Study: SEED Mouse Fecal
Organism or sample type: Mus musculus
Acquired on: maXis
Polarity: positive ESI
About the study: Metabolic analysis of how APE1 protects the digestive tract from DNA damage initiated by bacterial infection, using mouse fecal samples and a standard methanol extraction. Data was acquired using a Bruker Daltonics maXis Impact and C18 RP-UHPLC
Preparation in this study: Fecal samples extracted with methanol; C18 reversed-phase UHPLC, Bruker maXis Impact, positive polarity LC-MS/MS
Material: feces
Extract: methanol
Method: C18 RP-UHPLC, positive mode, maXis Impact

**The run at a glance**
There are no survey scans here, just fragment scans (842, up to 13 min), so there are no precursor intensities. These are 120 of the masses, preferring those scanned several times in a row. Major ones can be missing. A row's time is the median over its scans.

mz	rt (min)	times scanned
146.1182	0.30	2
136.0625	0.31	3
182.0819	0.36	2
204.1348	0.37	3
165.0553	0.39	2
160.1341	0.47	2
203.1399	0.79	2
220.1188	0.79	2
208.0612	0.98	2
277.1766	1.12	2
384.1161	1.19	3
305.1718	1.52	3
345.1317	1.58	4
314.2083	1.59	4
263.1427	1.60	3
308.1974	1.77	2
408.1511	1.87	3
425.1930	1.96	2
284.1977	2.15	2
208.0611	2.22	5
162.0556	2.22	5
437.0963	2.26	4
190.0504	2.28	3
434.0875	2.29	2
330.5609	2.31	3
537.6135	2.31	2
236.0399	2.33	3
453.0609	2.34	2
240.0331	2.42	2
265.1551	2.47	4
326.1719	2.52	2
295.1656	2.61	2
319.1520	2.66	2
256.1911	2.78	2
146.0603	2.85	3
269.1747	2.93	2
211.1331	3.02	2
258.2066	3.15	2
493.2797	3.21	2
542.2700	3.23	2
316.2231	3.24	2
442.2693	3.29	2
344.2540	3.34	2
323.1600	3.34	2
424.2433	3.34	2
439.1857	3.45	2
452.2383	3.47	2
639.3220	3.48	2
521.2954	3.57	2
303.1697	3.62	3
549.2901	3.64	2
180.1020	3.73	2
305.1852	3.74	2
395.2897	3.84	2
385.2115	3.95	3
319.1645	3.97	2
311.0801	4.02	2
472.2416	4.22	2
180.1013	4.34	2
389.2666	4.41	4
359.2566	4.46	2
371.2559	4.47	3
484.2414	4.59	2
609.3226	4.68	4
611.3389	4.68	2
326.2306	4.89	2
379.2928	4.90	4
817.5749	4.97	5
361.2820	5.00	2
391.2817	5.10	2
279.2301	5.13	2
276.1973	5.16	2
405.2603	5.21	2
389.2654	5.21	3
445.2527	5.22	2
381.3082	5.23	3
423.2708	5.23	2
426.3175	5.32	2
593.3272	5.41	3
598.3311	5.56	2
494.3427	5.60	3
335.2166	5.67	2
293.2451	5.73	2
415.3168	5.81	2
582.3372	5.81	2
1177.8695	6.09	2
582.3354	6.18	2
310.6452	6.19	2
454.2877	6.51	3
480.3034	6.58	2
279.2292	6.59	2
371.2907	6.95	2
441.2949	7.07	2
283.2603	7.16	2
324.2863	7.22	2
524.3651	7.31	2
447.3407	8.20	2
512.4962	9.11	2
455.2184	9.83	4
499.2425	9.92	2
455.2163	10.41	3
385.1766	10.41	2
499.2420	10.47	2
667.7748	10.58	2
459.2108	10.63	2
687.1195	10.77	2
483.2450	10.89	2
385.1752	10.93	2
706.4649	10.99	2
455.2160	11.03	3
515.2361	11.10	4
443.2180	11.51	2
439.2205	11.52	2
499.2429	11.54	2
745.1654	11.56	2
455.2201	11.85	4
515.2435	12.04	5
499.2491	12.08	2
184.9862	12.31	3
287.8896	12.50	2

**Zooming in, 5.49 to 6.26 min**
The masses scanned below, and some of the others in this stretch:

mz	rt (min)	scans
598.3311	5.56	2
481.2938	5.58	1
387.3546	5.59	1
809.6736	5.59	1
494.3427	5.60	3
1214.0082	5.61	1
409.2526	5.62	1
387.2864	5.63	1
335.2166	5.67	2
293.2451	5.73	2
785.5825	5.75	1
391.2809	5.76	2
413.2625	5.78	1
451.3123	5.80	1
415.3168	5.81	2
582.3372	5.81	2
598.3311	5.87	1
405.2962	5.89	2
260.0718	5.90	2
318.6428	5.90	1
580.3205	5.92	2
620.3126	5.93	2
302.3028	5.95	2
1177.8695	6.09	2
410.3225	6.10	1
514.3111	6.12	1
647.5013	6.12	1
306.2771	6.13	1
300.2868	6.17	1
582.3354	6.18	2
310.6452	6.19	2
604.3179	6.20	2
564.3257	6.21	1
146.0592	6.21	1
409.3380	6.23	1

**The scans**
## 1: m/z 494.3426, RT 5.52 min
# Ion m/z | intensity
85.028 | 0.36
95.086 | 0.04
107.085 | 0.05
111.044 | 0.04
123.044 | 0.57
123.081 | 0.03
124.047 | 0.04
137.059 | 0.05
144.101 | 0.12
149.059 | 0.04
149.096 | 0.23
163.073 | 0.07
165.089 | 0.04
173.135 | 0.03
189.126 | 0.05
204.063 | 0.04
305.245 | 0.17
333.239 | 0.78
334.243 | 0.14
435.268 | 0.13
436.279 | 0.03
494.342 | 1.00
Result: Fragments are those of a acylcarnitine. Mass fits CAR 21:4;O2, C28H47NO6, as [M+H]+. Only the carbons, unsaturation and extra oxygens of the chain are known.
Peak formulas, by exact mass:
m/z 85.028 C4H5O2+
m/z 95.086 C7H11+
m/z 107.085 C8H11+
m/z 111.044 C6H7O2+
m/z 123.044 C7H7O2+
m/z 123.081 C8H11O+
m/z 137.059 C8H9O2+
m/z 144.101 C7H14NO2+
m/z 149.059 C9H9O2+
m/z 149.096 C10H13O+
m/z 163.073 C10H11O2+
m/z 165.089 C10H13O2+
m/z 189.126 C13H17O+
m/z 204.063 C11H10NO3+
m/z 305.245 C20H33O2+
m/z 333.239 C21H33O3+
m/z 435.268 C25H39O6+ (loss of C3H9N)
m/z 494.342 C28H48NO6+ (precursor)

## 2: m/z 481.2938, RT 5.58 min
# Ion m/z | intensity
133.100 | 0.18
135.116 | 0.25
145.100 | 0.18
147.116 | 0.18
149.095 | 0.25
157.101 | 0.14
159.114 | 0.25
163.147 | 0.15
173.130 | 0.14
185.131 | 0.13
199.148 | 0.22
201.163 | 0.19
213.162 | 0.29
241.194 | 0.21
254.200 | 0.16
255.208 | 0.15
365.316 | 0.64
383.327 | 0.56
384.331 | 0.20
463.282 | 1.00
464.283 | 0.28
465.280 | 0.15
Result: Ion C27H45O5S+, likely [M+H-2H2O]+ of C27H48O7S; structure open. Class: Steroids and steroid derivatives.
Peak formulas, by exact mass:
m/z 133.100 C10H13+
m/z 135.116 C10H15+
m/z 145.100 C11H13+
m/z 147.116 C11H15+
m/z 149.095 C10H13O+
m/z 157.101 C12H13+
m/z 159.114 C12H15+
m/z 163.147 C12H19+
m/z 173.130 C13H17+
m/z 185.131 C14H17+
m/z 199.148 C15H19+
m/z 201.163 C15H21+
m/z 213.162 C16H21+
m/z 241.194 C18H25+
m/z 255.208 C19H27+
m/z 383.327 C27H43O+ (loss of H2O4S)
m/z 463.282 C27H43O4S+ (loss of H2O)
Chance of each structure for C27H48O7S [M+H-2H2O]+:
CC(CCCC(C)C1CCC2C3C(O)CC4CC(O)CCC4(C)C3CC(O)C12C)COS(=O)(=O)O (in silico): 10%
something else: 90%

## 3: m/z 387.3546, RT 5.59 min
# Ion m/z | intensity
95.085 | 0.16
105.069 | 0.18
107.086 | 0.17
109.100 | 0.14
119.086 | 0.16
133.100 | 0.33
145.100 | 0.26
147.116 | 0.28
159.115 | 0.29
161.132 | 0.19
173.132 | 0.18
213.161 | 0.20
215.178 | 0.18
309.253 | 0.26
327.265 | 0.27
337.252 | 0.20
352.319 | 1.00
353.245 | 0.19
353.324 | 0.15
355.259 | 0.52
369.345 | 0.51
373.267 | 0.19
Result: Mass differences fit H2O to 369.345, H2O + NH3 to 352.319.

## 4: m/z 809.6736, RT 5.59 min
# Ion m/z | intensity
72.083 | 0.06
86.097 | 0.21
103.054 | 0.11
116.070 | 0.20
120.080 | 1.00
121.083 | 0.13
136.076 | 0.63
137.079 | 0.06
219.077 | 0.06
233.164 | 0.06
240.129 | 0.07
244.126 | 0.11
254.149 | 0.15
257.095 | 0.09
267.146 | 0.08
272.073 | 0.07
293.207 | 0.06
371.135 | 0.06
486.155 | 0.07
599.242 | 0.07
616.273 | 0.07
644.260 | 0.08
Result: By mass alone: 116.070 C5H10NO2+, 86.097 C5H12N+.

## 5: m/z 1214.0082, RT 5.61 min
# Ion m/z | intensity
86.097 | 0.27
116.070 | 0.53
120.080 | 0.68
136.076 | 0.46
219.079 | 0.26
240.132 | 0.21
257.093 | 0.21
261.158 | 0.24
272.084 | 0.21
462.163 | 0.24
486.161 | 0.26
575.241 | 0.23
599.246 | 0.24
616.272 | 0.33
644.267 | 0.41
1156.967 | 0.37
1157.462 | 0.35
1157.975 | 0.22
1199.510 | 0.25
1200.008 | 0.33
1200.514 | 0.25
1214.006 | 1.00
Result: By mass alone: 116.070 C5H10NO2+, 86.097 C5H12N+. Possible markers: 86.097 (leucine or isoleucine immonium).

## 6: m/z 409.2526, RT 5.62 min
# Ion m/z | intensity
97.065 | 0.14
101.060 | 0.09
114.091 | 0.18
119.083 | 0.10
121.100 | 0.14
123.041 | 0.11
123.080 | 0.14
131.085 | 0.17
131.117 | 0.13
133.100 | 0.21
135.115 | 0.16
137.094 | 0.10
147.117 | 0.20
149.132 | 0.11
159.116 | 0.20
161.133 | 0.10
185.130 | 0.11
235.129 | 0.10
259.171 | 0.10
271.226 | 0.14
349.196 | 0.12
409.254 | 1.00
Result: Ion formula probably C23H37O6+. A better scan would help confirm this.
Peak formulas, by exact mass:
m/z 97.065 C6H9O+
m/z 101.060 C5H9O2+
m/z 121.100 C9H13+
m/z 123.080 C8H11O+
m/z 131.085 C10H11+
m/z 133.100 C10H13+
m/z 135.115 C10H15+
m/z 137.094 C9H13O+
m/z 147.117 C11H15+
m/z 149.132 C11H17+
m/z 159.116 C12H15+
m/z 161.133 C12H17+
m/z 185.130 C14H17+
m/z 259.171 C17H23O2+
m/z 271.226 C16H31O3+
m/z 349.196 C20H29O5+ (loss of C3H8O)
m/z 409.254 C23H37O6+ (precursor)
Chance of each structure for C23H36O6 [M+H]+:
Mevinic acid, CCC(C)C(=O)OC1CCC=C2C=CC(C)C(CCC(O)CC(O)CC(=O)O)C21: 15%
something else: 85%

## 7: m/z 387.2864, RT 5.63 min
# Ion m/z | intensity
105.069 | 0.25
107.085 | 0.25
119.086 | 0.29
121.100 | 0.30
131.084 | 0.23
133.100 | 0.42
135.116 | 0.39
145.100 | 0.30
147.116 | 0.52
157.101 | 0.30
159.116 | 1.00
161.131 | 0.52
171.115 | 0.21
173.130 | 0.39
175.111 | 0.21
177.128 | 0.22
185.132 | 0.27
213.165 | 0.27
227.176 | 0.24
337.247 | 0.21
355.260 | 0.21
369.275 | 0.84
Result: The ion is C25H39O3+. Class: Steroids and steroid derivatives.
Peak formulas, by exact mass:
m/z 105.069 C8H9+
m/z 107.085 C8H11+
m/z 119.086 C9H11+
m/z 121.100 C9H13+
m/z 131.084 C10H11+
m/z 133.100 C10H13+
m/z 135.116 C10H15+
m/z 145.100 C11H13+
m/z 147.116 C11H15+
m/z 157.101 C12H13+
m/z 159.116 C12H15+
m/z 161.131 C12H17+
m/z 171.115 C13H15+
m/z 173.130 C13H17+
m/z 175.111 C12H15O+
m/z 177.128 C12H17O+
m/z 185.132 C14H17+
m/z 213.165 C16H21+
m/z 355.260 C24H35O2+ (loss of CH4O)
m/z 369.275 C25H37O2+ (loss of H2O)

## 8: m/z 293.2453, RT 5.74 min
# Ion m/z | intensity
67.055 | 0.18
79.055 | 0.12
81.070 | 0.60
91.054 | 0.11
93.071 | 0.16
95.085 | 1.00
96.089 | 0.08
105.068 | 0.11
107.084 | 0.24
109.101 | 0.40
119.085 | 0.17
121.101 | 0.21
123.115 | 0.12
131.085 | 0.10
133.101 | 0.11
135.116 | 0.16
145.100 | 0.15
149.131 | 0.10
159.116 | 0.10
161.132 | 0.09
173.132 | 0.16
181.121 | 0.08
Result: The ion is C19H33O2+. Class: Fatty Acyls.
Peak formulas, by exact mass:
m/z 67.055 C5H7+
m/z 79.055 C6H7+
m/z 81.070 C6H9+
m/z 91.054 C7H7+
m/z 93.071 C7H9+
m/z 95.085 C7H11+
m/z 105.068 C8H9+
m/z 107.084 C8H11+
m/z 109.101 C8H13+
m/z 119.085 C9H11+
m/z 121.101 C9H13+
m/z 123.115 C9H15+
m/z 131.085 C10H11+
m/z 133.101 C10H13+
m/z 135.116 C10H15+
m/z 145.100 C11H13+
m/z 149.131 C11H17+
m/z 159.116 C12H15+
m/z 161.132 C12H17+
m/z 181.121 C11H17O2+

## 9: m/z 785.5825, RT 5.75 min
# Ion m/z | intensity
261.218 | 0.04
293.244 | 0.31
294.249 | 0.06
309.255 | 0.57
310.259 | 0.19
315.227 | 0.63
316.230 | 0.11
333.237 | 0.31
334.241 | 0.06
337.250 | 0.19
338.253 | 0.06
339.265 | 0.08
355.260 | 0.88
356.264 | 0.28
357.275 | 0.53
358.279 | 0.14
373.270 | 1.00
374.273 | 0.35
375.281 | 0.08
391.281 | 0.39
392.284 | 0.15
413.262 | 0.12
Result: Ion formula probably C48H81O8+.
Peak formulas, by exact mass:
m/z 261.218 C18H29O+
m/z 293.244 C19H33O2+
m/z 309.255 C23H33+
m/z 337.250 C24H33O+
m/z 339.265 C24H35O+
m/z 355.260 C24H35O2+
m/z 357.275 C24H37O2+
m/z 373.270 C24H37O3+
m/z 391.281 C24H39O4+

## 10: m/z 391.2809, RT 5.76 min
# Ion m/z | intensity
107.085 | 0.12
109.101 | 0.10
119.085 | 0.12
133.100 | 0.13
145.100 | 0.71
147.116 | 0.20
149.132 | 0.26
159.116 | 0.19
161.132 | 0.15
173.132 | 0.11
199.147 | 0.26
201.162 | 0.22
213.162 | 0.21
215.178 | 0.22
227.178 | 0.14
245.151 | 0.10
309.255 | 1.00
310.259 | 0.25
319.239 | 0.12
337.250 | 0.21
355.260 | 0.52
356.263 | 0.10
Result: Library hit: 12-Ketolithocholic acid; C24H38O4; [M+H]+; CC(CCC(=O)O)C1CCC2C3CCC4CC(O)CCC4(C)C3CC(=O)C12C. Class: Steroids and steroid derivatives.
Peak formulas, by exact mass:
m/z 107.085 C8H11+
m/z 109.101 C8H13+
m/z 119.085 C9H11+
m/z 133.100 C10H13+
m/z 145.100 C11H13+
m/z 147.116 C11H15+
m/z 149.132 C11H17+
m/z 159.116 C12H15+
m/z 161.132 C12H17+
m/z 173.132 C13H17+
m/z 199.147 C15H19+
m/z 201.162 C15H21+
m/z 213.162 C16H21+
m/z 215.178 C16H23+
m/z 227.178 C17H23+
m/z 245.151 C16H21O2+
m/z 309.255 C23H33+
m/z 319.239 C24H31+
m/z 337.250 C24H33O+ (loss of 3 H2O)
m/z 355.260 C24H35O2+ (loss of 2 H2O)

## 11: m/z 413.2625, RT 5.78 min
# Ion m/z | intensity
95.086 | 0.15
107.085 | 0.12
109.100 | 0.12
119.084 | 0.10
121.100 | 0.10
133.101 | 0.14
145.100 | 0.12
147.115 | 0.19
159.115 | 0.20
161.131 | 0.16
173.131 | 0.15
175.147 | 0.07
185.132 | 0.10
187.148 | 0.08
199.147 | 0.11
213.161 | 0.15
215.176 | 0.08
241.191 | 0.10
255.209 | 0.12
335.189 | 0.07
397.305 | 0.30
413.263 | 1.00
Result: Elutes with scan 10, and the two masses fit one molecule, C24H38O4, as [M+H]+ there and [M+Na]+ here. That would make the ion C24H38NaO4+.
Peak formulas, by exact mass:
m/z 95.086 C7H11+
m/z 107.085 C8H11+
m/z 133.101 C10H13+
m/z 145.100 C11H13+
m/z 185.132 C14H17+
m/z 187.148 C14H19+
m/z 413.263 C24H38NaO4+ (precursor)

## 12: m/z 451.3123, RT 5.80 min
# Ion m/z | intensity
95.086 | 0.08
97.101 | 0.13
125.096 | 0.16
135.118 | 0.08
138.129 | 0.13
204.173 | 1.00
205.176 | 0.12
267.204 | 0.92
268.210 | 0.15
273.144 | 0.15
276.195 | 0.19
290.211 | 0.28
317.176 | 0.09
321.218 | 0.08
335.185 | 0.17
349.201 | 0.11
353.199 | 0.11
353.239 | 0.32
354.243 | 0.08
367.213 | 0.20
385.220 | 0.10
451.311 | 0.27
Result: The ion is C25H43N2O5+.
Peak formulas, by exact mass:
m/z 95.086 C7H11+
m/z 97.101 C7H13+
m/z 125.096 C8H13O+
m/z 135.118 C10H15+
m/z 138.129 C9H16N+
m/z 204.173 C14H22N+
m/z 267.204 C15H27N2O2+
m/z 273.144 C12H21N2O5+
m/z 276.195 C17H26NO2+
m/z 290.211 C18H28NO2+
m/z 335.185 C19H27O5+
m/z 349.201 C20H29O5+
m/z 353.239 C19H33N2O4+ (loss of C6H10O)
m/z 451.311 C25H43N2O5+ (precursor)

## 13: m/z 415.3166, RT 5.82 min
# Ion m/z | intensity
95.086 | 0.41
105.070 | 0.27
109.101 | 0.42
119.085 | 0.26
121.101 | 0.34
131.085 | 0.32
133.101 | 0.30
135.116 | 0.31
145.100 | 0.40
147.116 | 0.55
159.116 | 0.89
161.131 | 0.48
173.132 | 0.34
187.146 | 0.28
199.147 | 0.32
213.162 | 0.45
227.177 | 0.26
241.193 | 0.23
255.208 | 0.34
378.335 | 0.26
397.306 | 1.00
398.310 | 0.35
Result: The ion is C27H43O3+. Class: Steroids and steroid derivatives.
Peak formulas, by exact mass:
m/z 95.086 C7H11+
m/z 105.070 C8H9+
m/z 109.101 C8H13+
m/z 119.085 C9H11+
m/z 121.101 C9H13+
m/z 131.085 C10H11+
m/z 133.101 C10H13+
m/z 135.116 C10H15+
m/z 145.100 C11H13+
m/z 147.116 C11H15+
m/z 159.116 C12H15+
m/z 161.131 C12H17+
m/z 173.132 C13H17+
m/z 187.146 C14H19+
m/z 199.147 C15H19+
m/z 213.162 C16H21+
m/z 227.177 C17H23+
m/z 241.193 C18H25+
m/z 255.208 C19H27+
m/z 397.306 C27H41O2+ (loss of H2O)

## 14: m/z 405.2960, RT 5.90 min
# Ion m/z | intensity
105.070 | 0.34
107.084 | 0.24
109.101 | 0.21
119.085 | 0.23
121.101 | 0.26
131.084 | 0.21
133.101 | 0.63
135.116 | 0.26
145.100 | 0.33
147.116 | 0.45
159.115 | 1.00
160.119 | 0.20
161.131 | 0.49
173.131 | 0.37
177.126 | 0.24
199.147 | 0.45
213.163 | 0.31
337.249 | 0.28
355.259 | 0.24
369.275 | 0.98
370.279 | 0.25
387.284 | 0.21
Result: Ion C25H41O4+, likely [M+H]+ of C25H40O4; structure open. Class: Steroids and steroid derivatives.
Peak formulas, by exact mass:
m/z 105.070 C8H9+
m/z 107.084 C8H11+
m/z 109.101 C8H13+
m/z 119.085 C9H11+
m/z 121.101 C9H13+
m/z 131.084 C10H11+
m/z 133.101 C10H13+
m/z 135.116 C10H15+
m/z 145.100 C11H13+
m/z 147.116 C11H15+
m/z 159.115 C12H15+
m/z 161.131 C12H17+
m/z 173.131 C13H17+
m/z 177.126 C12H17O+
m/z 199.147 C15H19+
m/z 213.163 C16H21+
m/z 337.249 C24H33O+
m/z 355.259 C24H35O2+
m/z 369.275 C25H37O2+ (loss of 2 H2O)
m/z 387.284 C25H39O3+ (loss of H2O)
Chance of each structure for C25H40O4 [M+H]+:
COC(=O)CCC(C)C1CCC2C3C(=O)CC4CC(O)CCC4(C)C3CCC12C: 24%
COC(=O)CCC(C)C1CCC2C3CC(=O)C4CC(O)CCC4(C)C3CCC12C: 8%
something else: 68%

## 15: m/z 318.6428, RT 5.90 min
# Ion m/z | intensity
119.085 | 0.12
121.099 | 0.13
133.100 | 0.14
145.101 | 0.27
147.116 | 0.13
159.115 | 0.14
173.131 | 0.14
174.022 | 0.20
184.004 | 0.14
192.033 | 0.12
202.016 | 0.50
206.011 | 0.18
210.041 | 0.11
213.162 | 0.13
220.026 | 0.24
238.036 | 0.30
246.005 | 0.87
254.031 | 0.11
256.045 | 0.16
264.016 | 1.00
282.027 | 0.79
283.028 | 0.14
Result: Not annotated.

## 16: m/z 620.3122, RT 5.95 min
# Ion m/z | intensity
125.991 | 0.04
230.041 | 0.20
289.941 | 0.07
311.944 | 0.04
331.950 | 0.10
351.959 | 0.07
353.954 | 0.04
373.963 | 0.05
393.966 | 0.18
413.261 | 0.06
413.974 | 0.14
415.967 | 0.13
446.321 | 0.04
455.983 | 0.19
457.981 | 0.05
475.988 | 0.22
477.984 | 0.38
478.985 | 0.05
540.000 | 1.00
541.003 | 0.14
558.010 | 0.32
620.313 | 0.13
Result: Ion formula probably C34H47NNaO8+. This ion alone may not settle the call. Much of the strong signal is not assigned to this ion.

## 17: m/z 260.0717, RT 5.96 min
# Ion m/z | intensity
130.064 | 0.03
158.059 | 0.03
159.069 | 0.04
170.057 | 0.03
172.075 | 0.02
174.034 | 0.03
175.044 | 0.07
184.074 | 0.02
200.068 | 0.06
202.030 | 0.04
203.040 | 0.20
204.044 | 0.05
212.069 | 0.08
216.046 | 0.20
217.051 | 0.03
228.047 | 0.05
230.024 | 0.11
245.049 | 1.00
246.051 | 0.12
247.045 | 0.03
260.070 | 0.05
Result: Ion C14H14NO2S+, likely [M+H]+ of C14H13NO2S; structure open.
Peak formulas, by exact mass:
m/z 200.068 C12H10NO2+ (loss of C2H4S)
m/z 212.069 C13H10NO2+ (loss of CH4S)
m/z 216.046 C12H10NOS+ (loss of C2H4O)
m/z 228.047 C13H10NOS+ (loss of CH4O)
m/z 230.024 C12H8NO2S+ (loss of C2H6)

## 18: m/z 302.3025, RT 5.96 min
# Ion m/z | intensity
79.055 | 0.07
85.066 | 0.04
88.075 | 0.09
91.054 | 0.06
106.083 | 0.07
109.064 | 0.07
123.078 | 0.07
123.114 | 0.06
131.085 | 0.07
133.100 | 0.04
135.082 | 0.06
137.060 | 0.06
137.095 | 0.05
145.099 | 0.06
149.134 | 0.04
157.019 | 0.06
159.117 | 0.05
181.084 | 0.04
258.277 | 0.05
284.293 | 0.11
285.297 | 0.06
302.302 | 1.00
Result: Ion formula probably C18H40NO2+.

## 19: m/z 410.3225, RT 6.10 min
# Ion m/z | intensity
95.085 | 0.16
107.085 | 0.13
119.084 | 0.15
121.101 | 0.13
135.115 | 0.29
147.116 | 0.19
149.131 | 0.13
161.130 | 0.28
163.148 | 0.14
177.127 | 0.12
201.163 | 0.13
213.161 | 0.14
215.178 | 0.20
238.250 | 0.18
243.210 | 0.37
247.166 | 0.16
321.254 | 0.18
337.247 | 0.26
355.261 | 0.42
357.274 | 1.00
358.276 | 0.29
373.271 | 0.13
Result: Ion C24H44NO4+, likely [M+NH4]+ of C24H40O4; structure open. Class: Steroids and steroid derivatives.
Peak formulas, by exact mass:
m/z 95.085 C7H11+
m/z 107.085 C8H11+
m/z 119.084 C9H11+
m/z 121.101 C9H13+
m/z 135.115 C10H15+
m/z 147.116 C11H15+
m/z 149.131 C11H17+
m/z 161.130 C12H17+
m/z 163.148 C12H19+
m/z 177.127 C12H17O+
m/z 201.163 C15H21+
m/z 213.161 C16H21+
m/z 215.178 C16H23+
m/z 238.250 C16H32N+
m/z 321.254 C24H33+
m/z 357.274 C24H37O2+ (loss of 2 H2O + NH3)
Chance of each structure for C24H40O4 [M+NH4]+:
CC(CCC(=O)O)C1CCC2C3CCC4CC(O)CCC4(C)C3C(O)CC12C: 7%
Hyodeoxycholic acid, CC(CCC(=O)O)C1CCC2C3CC(O)C4CC(O)CCC4(C)C3CCC12C: 7%
Deoxycholic acid, CC(CCC(=O)O)C1CCC2C3CCC4CC(O)CCC4(C)C3CC(O)C12C: 6%
1beta,3alpha-Dihydroxy-5beta-cholan-24-oic Acid, CC(CCC(=O)O)C1CCC2C3CCC4CC(O)CC(O)C4(C)C3CCC12C: 4%
something else: 76%

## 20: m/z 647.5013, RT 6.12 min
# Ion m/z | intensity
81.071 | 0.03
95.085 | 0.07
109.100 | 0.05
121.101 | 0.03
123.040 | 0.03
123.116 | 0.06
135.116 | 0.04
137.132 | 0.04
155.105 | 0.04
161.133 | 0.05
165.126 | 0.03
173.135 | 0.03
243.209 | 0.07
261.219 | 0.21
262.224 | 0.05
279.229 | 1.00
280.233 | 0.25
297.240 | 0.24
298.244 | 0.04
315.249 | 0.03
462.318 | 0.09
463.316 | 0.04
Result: Ion formula probably C36H71O9+.
Peak formulas, by exact mass:
m/z 95.085 C7H11+
m/z 109.100 C8H13+
m/z 123.116 C9H15+
m/z 155.105 C9H15O2+
m/z 161.133 C12H17+
m/z 243.209 C18H27+
m/z 261.219 C18H29O+
m/z 279.229 C18H31O2+
m/z 297.240 C18H33O3+

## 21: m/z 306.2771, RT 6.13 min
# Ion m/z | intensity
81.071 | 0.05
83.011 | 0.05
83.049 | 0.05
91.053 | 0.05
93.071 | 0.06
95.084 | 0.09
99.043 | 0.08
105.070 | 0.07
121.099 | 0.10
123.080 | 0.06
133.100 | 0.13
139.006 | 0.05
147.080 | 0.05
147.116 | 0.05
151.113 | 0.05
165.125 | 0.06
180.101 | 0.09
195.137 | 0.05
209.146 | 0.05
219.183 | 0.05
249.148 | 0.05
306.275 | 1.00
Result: Ion formula probably C20H36NO+. May be an in-source fragment.
Peak formulas, by exact mass:
m/z 81.071 C6H9+
m/z 83.049 C5H7O+
m/z 91.053 C7H7+
m/z 93.071 C7H9+
m/z 95.084 C7H11+
m/z 105.070 C8H9+
m/z 121.099 C9H13+
m/z 123.080 C8H11O+
m/z 133.100 C10H13+
m/z 147.080 C10H11O+
m/z 147.116 C11H15+
m/z 151.113 C10H15O+
m/z 306.275 C20H36NO+ (precursor)

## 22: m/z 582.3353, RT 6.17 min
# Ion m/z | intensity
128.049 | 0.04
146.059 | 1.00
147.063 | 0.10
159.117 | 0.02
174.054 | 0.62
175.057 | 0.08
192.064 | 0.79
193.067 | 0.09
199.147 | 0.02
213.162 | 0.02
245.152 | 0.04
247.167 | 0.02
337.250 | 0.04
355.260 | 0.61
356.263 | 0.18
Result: Ion formula probably C34H48NO7+. This ion alone may not settle the call.
Peak formulas, by exact mass:
m/z 146.059 C9H8NO+
m/z 174.054 C10H8NO2+
m/z 192.064 C10H10NO3+
m/z 245.152 C16H21O2+
m/z 355.260 C24H35O2+

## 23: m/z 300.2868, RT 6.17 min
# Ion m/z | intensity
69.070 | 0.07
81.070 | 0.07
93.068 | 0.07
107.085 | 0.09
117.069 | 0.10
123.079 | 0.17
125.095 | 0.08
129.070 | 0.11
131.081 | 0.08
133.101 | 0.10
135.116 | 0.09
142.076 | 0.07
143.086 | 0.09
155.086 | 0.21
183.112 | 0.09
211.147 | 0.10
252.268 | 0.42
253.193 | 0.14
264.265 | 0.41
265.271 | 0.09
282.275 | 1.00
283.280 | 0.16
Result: Ion C18H38NO2+, likely [M+H]+ of C18H37NO2; structure open.
Peak formulas, by exact mass:
m/z 69.070 C5H9+
m/z 81.070 C6H9+
m/z 93.068 C7H9+
m/z 107.085 C8H11+
m/z 123.079 C8H11O+
m/z 125.095 C8H13O+
m/z 133.101 C10H13+
m/z 135.116 C10H15+
m/z 252.268 C17H34N+ (loss of CH4O2)
m/z 264.265 C18H34N+ (loss of 2 H2O)
m/z 282.275 C18H36NO+ (loss of H2O)

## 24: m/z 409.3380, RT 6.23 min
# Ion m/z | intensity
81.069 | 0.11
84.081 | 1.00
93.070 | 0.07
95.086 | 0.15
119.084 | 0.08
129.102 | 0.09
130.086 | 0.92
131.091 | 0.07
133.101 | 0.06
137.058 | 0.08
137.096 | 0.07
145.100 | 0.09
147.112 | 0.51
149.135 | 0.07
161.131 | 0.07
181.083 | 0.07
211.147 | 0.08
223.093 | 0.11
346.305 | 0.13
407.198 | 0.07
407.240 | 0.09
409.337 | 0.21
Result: Tentatively the lipid FA 18:2 amide of lysine (C24H44N2O3, [M+H]+). A better scan would help confirm this.
Peak formulas, by exact mass:
m/z 81.069 C6H9+
m/z 84.081 C5H10N+
m/z 93.070 C7H9+
m/z 95.086 C7H11+
m/z 119.084 C9H11+
m/z 129.102 C6H13N2O+
m/z 130.086 C6H12NO2+
m/z 133.101 C10H13+
m/z 137.058 C8H9O2+
m/z 137.096 C9H13O+
m/z 145.100 C11H13+
m/z 147.112 C6H15N2O2+
m/z 161.131 C12H17+
m/z 211.147 C16H19+
m/z 409.337 C24H45N2O3+ (precursor)

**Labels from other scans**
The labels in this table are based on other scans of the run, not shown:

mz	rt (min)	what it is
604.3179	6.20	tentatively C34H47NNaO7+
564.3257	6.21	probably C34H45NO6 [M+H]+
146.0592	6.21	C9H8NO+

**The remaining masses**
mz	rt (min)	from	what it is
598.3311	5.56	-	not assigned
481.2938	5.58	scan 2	probably C27H48O7S [M+H-2H2O]+
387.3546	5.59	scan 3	not assigned
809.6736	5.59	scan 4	not assigned
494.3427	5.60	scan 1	CAR 21:4;O2, C28H47NO6 [M+H]+
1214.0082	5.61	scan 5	not assigned
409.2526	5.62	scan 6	tentatively C23H37O6+
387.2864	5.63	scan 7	C25H39O3+
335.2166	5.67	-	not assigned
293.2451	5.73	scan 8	C19H33O2+
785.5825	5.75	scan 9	tentatively C48H81O8+
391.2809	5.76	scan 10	putatively 12-Ketolithocholic acid, C24H38O4 [M+H]+
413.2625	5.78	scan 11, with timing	probably [M+Na]+ of the molecule that gives 391.2809 (putatively 12-Ketolithocholic acid)
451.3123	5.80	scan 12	C25H43N2O5+
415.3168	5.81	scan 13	C27H43O3+
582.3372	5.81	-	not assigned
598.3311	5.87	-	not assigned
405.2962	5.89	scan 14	probably C25H40O4 [M+H]+
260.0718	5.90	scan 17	probably C14H13NO2S [M+H]+
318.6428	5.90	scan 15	not assigned
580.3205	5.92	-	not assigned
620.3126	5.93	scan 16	tentatively C34H47NNaO8+ (the spectrum may be mixed)
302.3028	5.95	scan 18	tentatively C18H40NO2+
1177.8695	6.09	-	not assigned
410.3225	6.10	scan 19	probably C24H40O4 [M+NH4]+
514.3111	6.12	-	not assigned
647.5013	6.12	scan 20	tentatively C36H71O9+
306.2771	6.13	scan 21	tentatively C20H36NO+
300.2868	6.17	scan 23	probably C18H37NO2 [M+H]+
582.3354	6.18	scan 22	tentatively C34H48NO7+
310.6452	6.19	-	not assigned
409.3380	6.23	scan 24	tentatively FA 18:2 amide of lysine, C24H44N2O3 [M+H]+

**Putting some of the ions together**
- At 5.76 min, 2 masses probably come from one molecule, putatively 12-Ketolithocholic acid (C24H38O4): 391.2809 [M+H]+ and 413.2625 [M+Na]+.